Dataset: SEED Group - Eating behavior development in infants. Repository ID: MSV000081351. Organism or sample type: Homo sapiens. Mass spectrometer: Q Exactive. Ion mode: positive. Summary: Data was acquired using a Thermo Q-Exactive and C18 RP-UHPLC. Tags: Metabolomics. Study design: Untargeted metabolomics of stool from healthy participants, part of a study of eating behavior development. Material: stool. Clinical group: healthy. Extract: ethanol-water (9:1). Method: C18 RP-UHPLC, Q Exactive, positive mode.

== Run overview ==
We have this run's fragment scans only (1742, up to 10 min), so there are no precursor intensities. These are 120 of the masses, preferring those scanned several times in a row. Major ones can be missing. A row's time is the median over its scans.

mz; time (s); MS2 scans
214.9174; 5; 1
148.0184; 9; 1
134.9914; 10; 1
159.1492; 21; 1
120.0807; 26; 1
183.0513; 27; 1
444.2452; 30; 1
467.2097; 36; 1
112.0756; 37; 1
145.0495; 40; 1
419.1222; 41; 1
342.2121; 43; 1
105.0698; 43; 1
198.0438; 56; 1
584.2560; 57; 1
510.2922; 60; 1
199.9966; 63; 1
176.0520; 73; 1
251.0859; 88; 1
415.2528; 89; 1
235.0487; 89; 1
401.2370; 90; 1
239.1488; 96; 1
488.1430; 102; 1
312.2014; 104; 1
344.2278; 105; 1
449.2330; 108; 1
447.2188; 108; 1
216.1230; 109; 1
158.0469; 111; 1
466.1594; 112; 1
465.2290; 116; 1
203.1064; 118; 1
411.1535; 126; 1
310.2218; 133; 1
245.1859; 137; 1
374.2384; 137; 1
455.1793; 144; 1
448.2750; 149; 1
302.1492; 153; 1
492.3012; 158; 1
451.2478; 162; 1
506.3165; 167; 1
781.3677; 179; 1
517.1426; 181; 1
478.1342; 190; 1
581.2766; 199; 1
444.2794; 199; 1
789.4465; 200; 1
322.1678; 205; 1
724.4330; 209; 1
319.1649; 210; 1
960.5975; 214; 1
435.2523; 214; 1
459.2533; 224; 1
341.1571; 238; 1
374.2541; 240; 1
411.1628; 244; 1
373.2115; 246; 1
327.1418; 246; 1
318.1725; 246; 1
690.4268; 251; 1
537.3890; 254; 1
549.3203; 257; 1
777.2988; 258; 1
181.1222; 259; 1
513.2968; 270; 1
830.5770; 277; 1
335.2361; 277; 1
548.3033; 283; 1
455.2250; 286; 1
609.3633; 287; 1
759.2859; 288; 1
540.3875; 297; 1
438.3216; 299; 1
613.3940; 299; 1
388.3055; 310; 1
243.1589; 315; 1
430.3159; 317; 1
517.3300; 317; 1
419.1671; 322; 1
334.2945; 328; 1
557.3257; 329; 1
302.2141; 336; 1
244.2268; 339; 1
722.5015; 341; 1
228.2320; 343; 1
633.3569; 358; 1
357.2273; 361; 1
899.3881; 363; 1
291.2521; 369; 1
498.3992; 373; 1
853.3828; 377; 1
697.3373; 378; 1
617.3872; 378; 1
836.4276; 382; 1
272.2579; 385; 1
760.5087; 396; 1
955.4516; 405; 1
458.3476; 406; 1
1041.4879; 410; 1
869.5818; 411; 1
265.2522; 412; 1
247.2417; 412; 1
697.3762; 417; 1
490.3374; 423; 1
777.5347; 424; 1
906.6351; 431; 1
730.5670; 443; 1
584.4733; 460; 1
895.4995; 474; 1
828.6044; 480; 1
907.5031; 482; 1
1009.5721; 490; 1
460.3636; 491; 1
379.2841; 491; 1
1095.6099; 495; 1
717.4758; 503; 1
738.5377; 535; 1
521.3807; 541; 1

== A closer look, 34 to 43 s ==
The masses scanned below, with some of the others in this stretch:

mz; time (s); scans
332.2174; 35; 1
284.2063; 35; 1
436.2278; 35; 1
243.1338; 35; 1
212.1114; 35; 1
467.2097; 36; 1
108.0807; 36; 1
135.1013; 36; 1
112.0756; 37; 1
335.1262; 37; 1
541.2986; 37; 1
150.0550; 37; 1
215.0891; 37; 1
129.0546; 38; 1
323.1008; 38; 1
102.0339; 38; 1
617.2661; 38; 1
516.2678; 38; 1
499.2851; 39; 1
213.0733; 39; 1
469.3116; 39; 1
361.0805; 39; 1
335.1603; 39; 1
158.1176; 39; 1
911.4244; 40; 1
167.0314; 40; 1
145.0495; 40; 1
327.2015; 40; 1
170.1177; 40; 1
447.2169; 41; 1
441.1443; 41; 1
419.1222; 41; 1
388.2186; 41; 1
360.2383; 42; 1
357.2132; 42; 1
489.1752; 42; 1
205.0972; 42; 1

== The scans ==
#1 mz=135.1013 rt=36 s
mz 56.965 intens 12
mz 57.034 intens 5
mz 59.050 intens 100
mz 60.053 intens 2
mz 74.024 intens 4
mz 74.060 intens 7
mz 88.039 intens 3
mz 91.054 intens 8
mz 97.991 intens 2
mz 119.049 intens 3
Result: Likely formula C6H14O3 ([M+H]+, ion C6H15O3+). Confidence 0.97.
Assigned peaks: 57.034 C3H5O+ | 59.050 C3H7O+ (C3H8O2 lost)

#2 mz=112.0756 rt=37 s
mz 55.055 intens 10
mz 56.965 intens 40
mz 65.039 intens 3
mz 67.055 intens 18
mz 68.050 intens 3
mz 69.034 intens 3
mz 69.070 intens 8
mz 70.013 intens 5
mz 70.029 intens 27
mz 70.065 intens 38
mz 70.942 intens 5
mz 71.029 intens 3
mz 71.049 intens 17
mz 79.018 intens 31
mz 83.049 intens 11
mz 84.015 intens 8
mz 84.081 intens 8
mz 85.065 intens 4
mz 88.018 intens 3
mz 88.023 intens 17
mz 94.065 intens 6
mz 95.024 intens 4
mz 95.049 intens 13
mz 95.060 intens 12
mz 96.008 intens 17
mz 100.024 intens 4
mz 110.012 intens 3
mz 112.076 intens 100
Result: The ion is C6H10NO+. Confidence 1.00.
Assigned peaks: 55.055 C4H7+ (C2H3NO lost) | 65.039 C5H5+ (CH5NO lost) | 67.055 C5H7+ (CH3NO lost) | 68.050 C4H6N+ (C2H4O lost) | 69.034 C4H5O+ (C2H5N lost) | 69.070 C5H9+ (HNCO lost) | 70.029 C3H4NO+ (C3H6 lost) | 70.065 C4H8N+ (C2H2O lost) | 71.049 C4H7O+ (C2H3N lost) | 83.049 C5H7O+ (CH3N lost) | 84.081 C5H10N+ (CO lost) | 85.065 C5H9O+ (HCN lost) | 94.065 C6H8N+ (H2O lost) | 95.049 C6H7O+ (NH3 lost) | 112.076 C6H10NO+ precursor

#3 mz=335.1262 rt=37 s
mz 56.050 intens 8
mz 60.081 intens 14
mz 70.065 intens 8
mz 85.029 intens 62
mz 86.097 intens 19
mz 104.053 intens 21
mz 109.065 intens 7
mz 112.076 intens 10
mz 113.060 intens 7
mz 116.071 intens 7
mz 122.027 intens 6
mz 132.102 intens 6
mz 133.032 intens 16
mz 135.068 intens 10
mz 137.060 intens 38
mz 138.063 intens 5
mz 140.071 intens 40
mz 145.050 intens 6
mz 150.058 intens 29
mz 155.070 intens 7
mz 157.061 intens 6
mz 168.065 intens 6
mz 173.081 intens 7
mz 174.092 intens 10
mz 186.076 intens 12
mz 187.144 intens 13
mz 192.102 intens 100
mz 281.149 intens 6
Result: Fragments with one fitting formula: 168.065 C8H10NO3+, 157.061 C6H9N2O3+, 155.070 C8H11O3+, 145.050 C6H9O4+, 140.071 C7H10NO2+, 132.102 C6H14NO2+, 116.071 C5H10NO2+, 113.060 C6H9O2+, 112.076 C6H10NO+, 109.065 C7H9O+, 86.097 C5H12N+, 85.029 C4H5O2+, 70.065 C4H8N+, 60.081 C3H10N+, 56.050 C3H6N+. Often a marker: 86.097 (leucine or isoleucine immonium), 85.029 (the acylcarnitine marker); isomers are possible. Candidate ion formulas, none certain: C13H23N2O6S+ 0.17. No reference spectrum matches.

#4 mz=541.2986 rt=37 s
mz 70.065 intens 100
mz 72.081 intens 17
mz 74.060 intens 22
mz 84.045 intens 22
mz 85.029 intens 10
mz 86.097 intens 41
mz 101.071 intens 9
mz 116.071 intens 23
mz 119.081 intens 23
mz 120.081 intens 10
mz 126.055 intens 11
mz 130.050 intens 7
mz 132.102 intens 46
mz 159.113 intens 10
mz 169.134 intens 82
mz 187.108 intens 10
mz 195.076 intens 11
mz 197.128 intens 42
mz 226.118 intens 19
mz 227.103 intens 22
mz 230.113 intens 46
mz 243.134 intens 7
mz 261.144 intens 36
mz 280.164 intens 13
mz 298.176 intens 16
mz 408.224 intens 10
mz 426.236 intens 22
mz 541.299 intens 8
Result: Likely formula C24H40N6O8 ([M+H]+, ion C24H41N6O8+). Confidence 0.96. Likely class: Polypeptides.
Ranked candidates for C24H40N6O8 [M+H]+: CC(C)C(NC(=O)C1CCCN1)C(=O)NC(C(=O)NC(CCC(N)=O)C(=O)N1CCCC1C(=O)O)C(C)O (in silico) (15%) | other (85%)
Assigned peaks: 70.065 C4H8N+ | 72.081 C4H10N+ | 74.060 C3H8NO+ | 84.045 C4H6NO+ | 85.029 C4H5O2+ | 86.097 C5H12N+ | 101.071 C4H9N2O+ | 116.071 C5H10NO2+ | 119.081 C4H11N2O2+ | 120.081 C8H10N+ | 126.055 C6H8NO2+ | 130.050 C5H8NO3+ | 132.102 C6H14NO2+ | 159.113 C7H15N2O2+ | 169.134 C9H17N2O+ | 187.108 C8H15N2O3+ | 195.076 C9H11N2O3+ | 197.128 C10H17N2O2+ | 226.118 C10H16N3O3+ | 227.103 C10H15N2O4+ | 230.113 C9H16N3O4+ | 243.134 C11H19N2O4+ | 261.144 C11H21N2O5+ | 280.164 C12H20N6O2+• | 298.176 C14H24N3O4+ | 408.224 C19H30N5O5+ (C5H11NO3 lost) | 426.236 C19H32N5O6+ (C5H9NO2 lost) | 541.299 C24H41N6O8+ precursor

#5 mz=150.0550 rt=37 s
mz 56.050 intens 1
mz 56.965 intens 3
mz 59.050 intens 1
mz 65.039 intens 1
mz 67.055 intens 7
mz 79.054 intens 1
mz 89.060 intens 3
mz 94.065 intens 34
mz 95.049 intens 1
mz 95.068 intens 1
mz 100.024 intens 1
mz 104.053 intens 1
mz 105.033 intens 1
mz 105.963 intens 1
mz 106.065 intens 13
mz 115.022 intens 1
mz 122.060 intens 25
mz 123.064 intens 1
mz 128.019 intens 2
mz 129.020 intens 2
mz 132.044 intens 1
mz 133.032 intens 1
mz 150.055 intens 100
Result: The ion is C8H8NO2+. Confidence 1.00.
Assigned peaks: 67.055 C5H7+ (C3HNO2 lost) | 94.065 C6H8N+ (C2O2 lost) | 106.065 C7H8N+ (CO2 lost) | 122.060 C7H8NO+ (CO lost) | 150.055 C8H8NO2+ precursor

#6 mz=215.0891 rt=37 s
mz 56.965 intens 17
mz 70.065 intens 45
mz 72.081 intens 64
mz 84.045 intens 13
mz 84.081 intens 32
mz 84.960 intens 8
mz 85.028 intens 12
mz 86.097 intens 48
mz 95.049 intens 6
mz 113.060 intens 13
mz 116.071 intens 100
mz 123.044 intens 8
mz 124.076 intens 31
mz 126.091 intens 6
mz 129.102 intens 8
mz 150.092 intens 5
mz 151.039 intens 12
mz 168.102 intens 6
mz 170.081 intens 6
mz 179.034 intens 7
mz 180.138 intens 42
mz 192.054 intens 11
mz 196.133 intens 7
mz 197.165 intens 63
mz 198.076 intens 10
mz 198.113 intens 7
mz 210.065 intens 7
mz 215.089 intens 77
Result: Fragments with one fitting formula: 170.081 C8H12NO3+, 150.092 C9H12NO+, 124.076 C7H10NO+, 84.081 C5H10N+, 84.045 C4H6NO+, 72.081 C4H10N+, 70.065 C4H8N+. Often a marker: 84.081 (lysine or pipecolate immonium), 70.065 (proline immonium); isomers are possible. Formula: undetermined. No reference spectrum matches.

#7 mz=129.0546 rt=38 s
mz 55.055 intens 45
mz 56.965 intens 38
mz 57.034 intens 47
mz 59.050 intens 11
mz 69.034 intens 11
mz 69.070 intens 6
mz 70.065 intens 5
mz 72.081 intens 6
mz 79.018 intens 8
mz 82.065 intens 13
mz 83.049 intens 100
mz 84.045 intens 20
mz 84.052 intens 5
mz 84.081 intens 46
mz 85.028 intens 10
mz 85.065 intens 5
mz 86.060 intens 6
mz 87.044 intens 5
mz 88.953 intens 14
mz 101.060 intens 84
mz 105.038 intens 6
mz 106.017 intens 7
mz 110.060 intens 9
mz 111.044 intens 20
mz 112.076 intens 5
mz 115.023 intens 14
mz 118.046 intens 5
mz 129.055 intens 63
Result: Mass differences fit H2O to 111.044, CO to 101.060, CH2O2 to 83.049, C2H2O3 to 55.055. Fragments with one fitting formula: 111.044 C6H7O2+, 101.060 C5H9O2+, 85.028 C4H5O2+, 84.045 C4H6NO+, 83.049 C5H7O+, 69.070 C5H9+, 69.034 C4H5O+, 59.050 C3H7O+, 57.034 C3H5O+, 55.055 C4H7+. Often a marker: 84.045 (glutamate or glutamine fragment); isomers are possible. Formula: undetermined. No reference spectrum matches.

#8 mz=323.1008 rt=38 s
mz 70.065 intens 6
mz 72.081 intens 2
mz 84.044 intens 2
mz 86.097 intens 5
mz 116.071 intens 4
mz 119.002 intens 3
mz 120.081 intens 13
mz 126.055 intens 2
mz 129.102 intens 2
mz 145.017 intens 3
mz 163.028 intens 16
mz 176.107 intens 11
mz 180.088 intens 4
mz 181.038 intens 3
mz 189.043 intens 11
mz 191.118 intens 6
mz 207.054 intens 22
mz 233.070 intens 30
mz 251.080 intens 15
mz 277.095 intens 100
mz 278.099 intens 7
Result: Mass differences fit CH2O2 to 277.095. Fragments with one fitting formula: 120.081 C8H10N+, 86.097 C5H12N+, 70.065 C4H8N+. Formula: undetermined. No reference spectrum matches.

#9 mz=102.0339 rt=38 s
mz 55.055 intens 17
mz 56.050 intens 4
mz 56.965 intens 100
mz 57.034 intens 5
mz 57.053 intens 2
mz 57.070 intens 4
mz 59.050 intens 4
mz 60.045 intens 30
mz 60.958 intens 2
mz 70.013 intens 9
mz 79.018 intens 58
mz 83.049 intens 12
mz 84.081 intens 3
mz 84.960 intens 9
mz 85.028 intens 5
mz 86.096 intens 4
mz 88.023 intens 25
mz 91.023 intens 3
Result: Formula: undetermined. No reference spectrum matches.

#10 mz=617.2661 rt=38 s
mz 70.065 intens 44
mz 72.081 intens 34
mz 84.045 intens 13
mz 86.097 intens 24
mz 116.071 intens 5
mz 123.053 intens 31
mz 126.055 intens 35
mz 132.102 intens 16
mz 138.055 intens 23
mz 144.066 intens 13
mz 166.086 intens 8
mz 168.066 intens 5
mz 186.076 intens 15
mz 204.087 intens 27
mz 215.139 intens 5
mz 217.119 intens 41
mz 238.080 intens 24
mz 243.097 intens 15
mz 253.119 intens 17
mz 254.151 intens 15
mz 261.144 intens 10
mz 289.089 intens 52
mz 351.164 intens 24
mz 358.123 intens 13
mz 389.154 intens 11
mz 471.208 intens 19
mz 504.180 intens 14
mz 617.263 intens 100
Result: Mass differences fit C6H10O4 to 471.208. Fragments with one fitting formula: 168.066 C8H10NO3+, 144.066 C6H10NO3+, 138.055 C7H8NO2+, 132.102 C6H14NO2+, 126.055 C6H8NO2+, 116.071 C5H10NO2+, 86.097 C5H12N+, 84.045 C4H6NO+, 72.081 C4H10N+, 70.065 C4H8N+. Often a marker: 86.097 (leucine or isoleucine immonium), 84.045 (glutamate or glutamine fragment), 70.065 (proline immonium); isomers are possible. Candidate ion formulas, none certain: C26H41N4O13+ 0.35. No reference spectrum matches.

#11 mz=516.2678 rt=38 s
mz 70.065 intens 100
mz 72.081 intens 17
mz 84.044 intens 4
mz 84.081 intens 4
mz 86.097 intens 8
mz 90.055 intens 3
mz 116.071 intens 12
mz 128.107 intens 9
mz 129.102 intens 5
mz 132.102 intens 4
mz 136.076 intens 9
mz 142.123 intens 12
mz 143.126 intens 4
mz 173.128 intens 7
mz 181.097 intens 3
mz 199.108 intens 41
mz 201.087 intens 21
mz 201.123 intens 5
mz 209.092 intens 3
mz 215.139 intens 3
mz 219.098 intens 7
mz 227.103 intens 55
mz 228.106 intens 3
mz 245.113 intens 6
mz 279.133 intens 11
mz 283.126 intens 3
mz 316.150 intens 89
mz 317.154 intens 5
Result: Fragments with one fitting formula: 142.123 C8H16NO+, 136.076 C8H10NO+, 129.102 C6H13N2O+, 128.107 C7H14NO+, 116.071 C5H10NO2+, 86.097 C5H12N+, 72.081 C4H10N+, 70.065 C4H8N+. Often a marker: 70.065 (proline immonium); isomers are possible. Formula: undetermined. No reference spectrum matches.

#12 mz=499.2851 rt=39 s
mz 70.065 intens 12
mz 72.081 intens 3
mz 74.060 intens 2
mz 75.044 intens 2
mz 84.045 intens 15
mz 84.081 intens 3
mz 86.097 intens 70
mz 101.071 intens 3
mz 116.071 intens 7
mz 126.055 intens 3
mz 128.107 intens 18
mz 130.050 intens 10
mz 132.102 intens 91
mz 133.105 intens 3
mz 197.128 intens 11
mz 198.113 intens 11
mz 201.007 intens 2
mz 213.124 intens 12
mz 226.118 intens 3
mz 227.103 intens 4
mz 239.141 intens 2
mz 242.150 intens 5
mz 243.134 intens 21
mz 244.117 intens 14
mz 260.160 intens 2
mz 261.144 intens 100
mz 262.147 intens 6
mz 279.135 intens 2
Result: Fragments with one fitting formula: 132.102 C6H14NO2+, 130.050 C5H8NO3+, 128.107 C7H14NO+, 116.071 C5H10NO2+, 86.097 C5H12N+, 84.045 C4H6NO+, 70.065 C4H8N+. Often a marker: 86.097 (leucine or isoleucine immonium), 84.045 (glutamate or glutamine fragment); isomers are possible. Candidate ion formulas, none certain: C21H43N2O11+ 0.19. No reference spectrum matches.

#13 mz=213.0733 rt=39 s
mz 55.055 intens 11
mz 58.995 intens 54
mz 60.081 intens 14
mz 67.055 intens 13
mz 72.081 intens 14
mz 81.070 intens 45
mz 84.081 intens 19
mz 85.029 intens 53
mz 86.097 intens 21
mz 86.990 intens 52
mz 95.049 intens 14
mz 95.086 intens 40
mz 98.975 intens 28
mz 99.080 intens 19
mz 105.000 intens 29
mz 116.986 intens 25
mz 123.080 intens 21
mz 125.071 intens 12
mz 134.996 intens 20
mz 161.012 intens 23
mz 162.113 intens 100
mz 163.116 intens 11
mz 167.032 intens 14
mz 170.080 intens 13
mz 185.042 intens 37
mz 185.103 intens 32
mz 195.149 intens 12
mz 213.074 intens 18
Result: Mass differences fit C2H4 to 185.042, C2H6O to 167.032. Fragments with one fitting formula: 99.080 C6H11O+, 85.029 C4H5O2+, 81.070 C6H9+, 67.055 C5H7+, 60.081 C3H10N+, 55.055 C4H7+. Often a marker: 85.029 (the acylcarnitine marker); isomers are possible. Formula: undetermined. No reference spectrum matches.

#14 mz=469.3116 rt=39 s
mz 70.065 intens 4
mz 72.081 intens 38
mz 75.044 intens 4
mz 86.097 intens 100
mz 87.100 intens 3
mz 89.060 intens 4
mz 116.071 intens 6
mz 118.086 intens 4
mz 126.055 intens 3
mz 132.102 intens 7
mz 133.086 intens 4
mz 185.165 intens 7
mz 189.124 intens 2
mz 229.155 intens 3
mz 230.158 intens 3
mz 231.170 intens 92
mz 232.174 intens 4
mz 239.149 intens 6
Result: Fragments with one fitting formula: 132.102 C6H14NO2+, 116.071 C5H10NO2+, 86.097 C5H12N+, 72.081 C4H10N+. Often a marker: 86.097 (leucine or isoleucine immonium); isomers are possible. Candidate ion formulas, none certain: C21H45N2O9+ 0.14. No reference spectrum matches.

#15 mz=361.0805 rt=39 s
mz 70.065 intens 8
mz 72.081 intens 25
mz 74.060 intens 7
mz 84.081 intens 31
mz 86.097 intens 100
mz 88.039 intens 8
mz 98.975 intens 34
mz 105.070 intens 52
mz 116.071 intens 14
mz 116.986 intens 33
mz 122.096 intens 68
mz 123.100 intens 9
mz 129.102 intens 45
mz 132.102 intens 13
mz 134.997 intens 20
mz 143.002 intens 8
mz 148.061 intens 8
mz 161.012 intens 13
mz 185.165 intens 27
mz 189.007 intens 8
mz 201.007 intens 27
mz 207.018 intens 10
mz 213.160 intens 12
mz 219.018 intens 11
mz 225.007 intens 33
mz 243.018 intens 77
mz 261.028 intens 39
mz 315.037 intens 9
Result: Fragments with one fitting formula: 148.061 C5H10NO4+, 132.102 C6H14NO2+, 129.102 C6H13N2O+, 122.096 C8H12N+, 116.071 C5H10NO2+, 105.070 C8H9+, 88.039 C3H6NO2+, 86.097 C5H12N+, 84.081 C5H10N+, 74.060 C3H8NO+, 72.081 C4H10N+, 70.065 C4H8N+. Often a marker: 86.097 (leucine or isoleucine immonium), 84.081 (lysine or pipecolate immonium); isomers are possible. Candidate ion formulas, none certain: C12H17N4O7S+ 0.28. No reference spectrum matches.

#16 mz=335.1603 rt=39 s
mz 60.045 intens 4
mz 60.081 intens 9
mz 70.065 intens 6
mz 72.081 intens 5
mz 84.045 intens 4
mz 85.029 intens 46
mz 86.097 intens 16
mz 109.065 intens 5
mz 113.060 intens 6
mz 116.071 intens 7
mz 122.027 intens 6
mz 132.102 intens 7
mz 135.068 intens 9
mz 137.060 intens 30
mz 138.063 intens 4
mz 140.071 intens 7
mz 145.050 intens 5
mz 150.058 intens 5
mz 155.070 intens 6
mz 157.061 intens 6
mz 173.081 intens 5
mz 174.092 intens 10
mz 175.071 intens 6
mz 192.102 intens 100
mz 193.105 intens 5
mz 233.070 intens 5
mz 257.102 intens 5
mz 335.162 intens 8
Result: Candidate ion formulas, none certain: C17H23N2O5+ 0.65. Assuming C17H23N2O5+: fragments: 192.102 C11H14NO2+, 175.071 C6H11N2O4+, 174.092 C11H12NO+, 173.081 C8H13O4+, 157.061 C6H9N2O3+, 155.070 C8H11O3+, 145.050 C6H9O4+, 140.071 C7H10NO2+, 137.060 C8H9O2+, 132.102 C6H14NO2+, 116.071 C5H10NO2+, 113.060 C6H9O2+, 109.065 C7H9O+, 86.097 C5H12N+, 85.029 C4H5O2+, 84.045 C4H6NO+, 72.081 C4H10N+, 70.065 C4H8N+, 60.081 C3H10N+. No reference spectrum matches.

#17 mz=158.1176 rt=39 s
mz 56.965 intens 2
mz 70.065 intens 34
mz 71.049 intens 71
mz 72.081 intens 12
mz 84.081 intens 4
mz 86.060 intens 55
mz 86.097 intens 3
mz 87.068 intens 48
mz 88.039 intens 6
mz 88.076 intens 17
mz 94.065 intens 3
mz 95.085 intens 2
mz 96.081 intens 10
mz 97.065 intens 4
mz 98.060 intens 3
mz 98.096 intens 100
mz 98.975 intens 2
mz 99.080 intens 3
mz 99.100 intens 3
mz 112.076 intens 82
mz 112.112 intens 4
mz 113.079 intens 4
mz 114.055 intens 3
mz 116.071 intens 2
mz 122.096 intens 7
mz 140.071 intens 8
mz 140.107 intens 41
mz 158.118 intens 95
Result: The ion is C8H16NO2+. Confidence 0.99.
Assigned peaks: 70.065 C4H8N+ (C4H8O2 lost) | 71.049 C4H7O+ (C4H9NO lost) | 72.081 C4H10N+ (C4H6O2 lost) | 84.081 C5H10N+ (C3H6O2 lost) | 86.060 C4H8NO+ (C4H8O lost) | 88.039 C3H6NO2+ (C5H10 lost) | 88.076 C4H10NO+ (C4H6O lost) | 96.081 C6H10N+ (C2H6O2 lost) | 97.065 C6H9O+ (C2H7NO lost) | 98.096 C6H12N+ (C2H4O2 lost) | 112.076 C6H10NO+ (C2H6O lost) | 112.112 C7H14N+ (CH2O2 lost) | 122.096 C8H12N+ (2 H2O lost) | 140.107 C8H14NO+ (H2O lost) | 158.118 C8H16NO2+ precursor

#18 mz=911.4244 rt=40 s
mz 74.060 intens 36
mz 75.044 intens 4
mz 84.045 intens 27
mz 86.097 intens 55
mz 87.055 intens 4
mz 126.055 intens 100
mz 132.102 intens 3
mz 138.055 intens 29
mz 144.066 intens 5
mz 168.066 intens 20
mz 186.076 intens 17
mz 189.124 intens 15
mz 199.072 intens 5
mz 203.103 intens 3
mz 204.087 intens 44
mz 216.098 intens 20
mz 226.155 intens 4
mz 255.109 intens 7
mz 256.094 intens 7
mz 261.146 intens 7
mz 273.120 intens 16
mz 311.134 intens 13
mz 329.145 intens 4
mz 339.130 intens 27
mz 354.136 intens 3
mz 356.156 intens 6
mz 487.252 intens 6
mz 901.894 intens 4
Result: Fragments with one fitting formula: 168.066 C8H10NO3+, 138.055 C7H8NO2+, 126.055 C6H8NO2+, 86.097 C5H12N+, 84.045 C4H6NO+, 74.060 C3H8NO+. Often a marker: 86.097 (leucine or isoleucine immonium), 84.045 (glutamate or glutamine fragment); isomers are possible. Formula: undetermined. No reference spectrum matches.

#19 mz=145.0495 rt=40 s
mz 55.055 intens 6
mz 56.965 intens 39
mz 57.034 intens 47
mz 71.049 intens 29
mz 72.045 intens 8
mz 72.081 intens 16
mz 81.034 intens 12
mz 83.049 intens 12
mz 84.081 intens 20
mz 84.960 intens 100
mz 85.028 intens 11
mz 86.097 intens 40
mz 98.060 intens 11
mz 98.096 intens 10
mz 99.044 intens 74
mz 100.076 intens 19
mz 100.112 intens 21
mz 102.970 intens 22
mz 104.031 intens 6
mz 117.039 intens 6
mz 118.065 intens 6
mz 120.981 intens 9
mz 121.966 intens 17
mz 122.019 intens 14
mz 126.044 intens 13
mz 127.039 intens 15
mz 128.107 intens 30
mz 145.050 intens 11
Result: Mass differences fit H2O to 127.039, CH2O2 to 99.044, CH2O2 + H2O to 81.034, C2H2O3 to 71.049. Fragments with one fitting formula: 127.039 C6H7O3+, 99.044 C5H7O2+, 85.028 C4H5O2+, 83.049 C5H7O+, 81.034 C5H5O+, 72.045 C3H6NO+, 71.049 C4H7O+, 57.034 C3H5O+, 55.055 C4H7+. Formula: undetermined. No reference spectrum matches.

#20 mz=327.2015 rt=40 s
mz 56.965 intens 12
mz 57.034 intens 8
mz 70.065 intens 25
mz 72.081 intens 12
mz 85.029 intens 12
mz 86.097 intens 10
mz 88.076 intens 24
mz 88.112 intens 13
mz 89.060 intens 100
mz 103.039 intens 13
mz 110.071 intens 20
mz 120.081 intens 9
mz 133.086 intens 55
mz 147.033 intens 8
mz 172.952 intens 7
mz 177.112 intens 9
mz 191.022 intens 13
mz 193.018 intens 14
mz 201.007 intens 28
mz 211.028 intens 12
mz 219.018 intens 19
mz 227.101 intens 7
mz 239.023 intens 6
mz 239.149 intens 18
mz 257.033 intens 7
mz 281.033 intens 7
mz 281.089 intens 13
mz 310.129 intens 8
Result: Fragments with one fitting formula: 120.081 C8H10N+, 110.071 C5H8N3+, 103.039 C4H7O3+, 89.060 C4H9O2+, 88.112 C5H14N+, 88.076 C4H10NO+, 86.097 C5H12N+, 85.029 C4H5O2+, 72.081 C4H10N+, 70.065 C4H8N+, 57.034 C3H5O+. Often a marker: 110.071 (histidine immonium), 89.060 (polyethylene glycol unit), 70.065 (proline immonium); isomers are possible. Formula: undetermined. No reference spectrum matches.

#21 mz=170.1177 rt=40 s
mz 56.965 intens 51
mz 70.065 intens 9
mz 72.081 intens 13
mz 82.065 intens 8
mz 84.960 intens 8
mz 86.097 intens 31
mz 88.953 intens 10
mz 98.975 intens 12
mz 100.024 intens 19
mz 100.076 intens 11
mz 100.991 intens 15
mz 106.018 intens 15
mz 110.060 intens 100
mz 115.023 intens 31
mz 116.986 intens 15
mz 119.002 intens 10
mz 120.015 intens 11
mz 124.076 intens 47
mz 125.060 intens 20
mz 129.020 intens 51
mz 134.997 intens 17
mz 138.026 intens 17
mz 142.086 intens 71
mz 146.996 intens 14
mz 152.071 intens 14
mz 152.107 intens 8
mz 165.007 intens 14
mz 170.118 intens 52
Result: Likely formula C9H15NO2 ([M+H]+, ion C9H16NO2+).

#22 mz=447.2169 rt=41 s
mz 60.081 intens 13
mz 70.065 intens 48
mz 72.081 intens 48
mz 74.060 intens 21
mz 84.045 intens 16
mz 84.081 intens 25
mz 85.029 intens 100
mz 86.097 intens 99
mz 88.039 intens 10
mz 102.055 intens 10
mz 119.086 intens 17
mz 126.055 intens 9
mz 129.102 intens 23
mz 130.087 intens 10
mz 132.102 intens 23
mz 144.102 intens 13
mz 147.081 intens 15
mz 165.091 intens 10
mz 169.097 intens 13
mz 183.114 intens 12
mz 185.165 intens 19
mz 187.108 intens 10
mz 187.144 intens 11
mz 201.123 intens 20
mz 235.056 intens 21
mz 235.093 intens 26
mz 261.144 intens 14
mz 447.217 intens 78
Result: Fragments with one fitting formula: 169.097 C8H13N2O2+, 144.102 C7H14NO2+, 132.102 C6H14NO2+, 130.087 C6H12NO2+, 129.102 C6H13N2O+, 126.055 C6H8NO2+, 119.086 C9H11+, 102.055 C4H8NO2+, 88.039 C3H6NO2+, 86.097 C5H12N+, 85.029 C4H5O2+, 84.081 C5H10N+, 84.045 C4H6NO+, 74.060 C3H8NO+, 72.081 C4H10N+, 70.065 C4H8N+, 60.081 C3H10N+. Often a marker: 86.097 (leucine or isoleucine immonium), 85.029 (the acylcarnitine marker), 84.081 (lysine or pipecolate immonium); isomers are possible. Candidate ion formulas, none certain: C20H35N2O7S+ 0.12. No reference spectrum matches.

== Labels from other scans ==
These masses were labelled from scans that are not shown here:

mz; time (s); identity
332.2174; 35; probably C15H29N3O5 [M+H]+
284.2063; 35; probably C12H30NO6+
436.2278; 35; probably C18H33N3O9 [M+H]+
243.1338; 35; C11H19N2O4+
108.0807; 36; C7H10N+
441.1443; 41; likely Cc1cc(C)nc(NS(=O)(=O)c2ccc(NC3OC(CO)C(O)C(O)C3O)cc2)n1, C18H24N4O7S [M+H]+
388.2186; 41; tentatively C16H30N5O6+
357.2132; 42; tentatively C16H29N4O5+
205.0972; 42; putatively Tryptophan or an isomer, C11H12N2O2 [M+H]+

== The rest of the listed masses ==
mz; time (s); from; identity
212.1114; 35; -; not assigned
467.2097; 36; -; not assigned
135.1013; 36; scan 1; probably C6H14O3 [M+H]+
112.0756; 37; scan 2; C6H10NO+
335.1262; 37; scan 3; not assigned
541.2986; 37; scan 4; probably C24H40N6O8 [M+H]+
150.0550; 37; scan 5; C8H8NO2+
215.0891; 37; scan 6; not assigned
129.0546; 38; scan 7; not assigned
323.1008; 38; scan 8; not assigned
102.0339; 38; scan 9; not assigned
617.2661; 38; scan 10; not assigned
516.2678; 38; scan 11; not assigned
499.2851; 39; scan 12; not assigned
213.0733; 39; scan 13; not assigned
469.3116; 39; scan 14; not assigned
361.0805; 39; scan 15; not assigned
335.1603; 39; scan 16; not assigned
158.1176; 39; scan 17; C8H16NO2+
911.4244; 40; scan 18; not assigned
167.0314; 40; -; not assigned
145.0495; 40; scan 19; not assigned
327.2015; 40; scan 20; not assigned
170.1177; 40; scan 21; probably C9H15NO2 [M+H]+
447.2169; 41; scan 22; not assigned
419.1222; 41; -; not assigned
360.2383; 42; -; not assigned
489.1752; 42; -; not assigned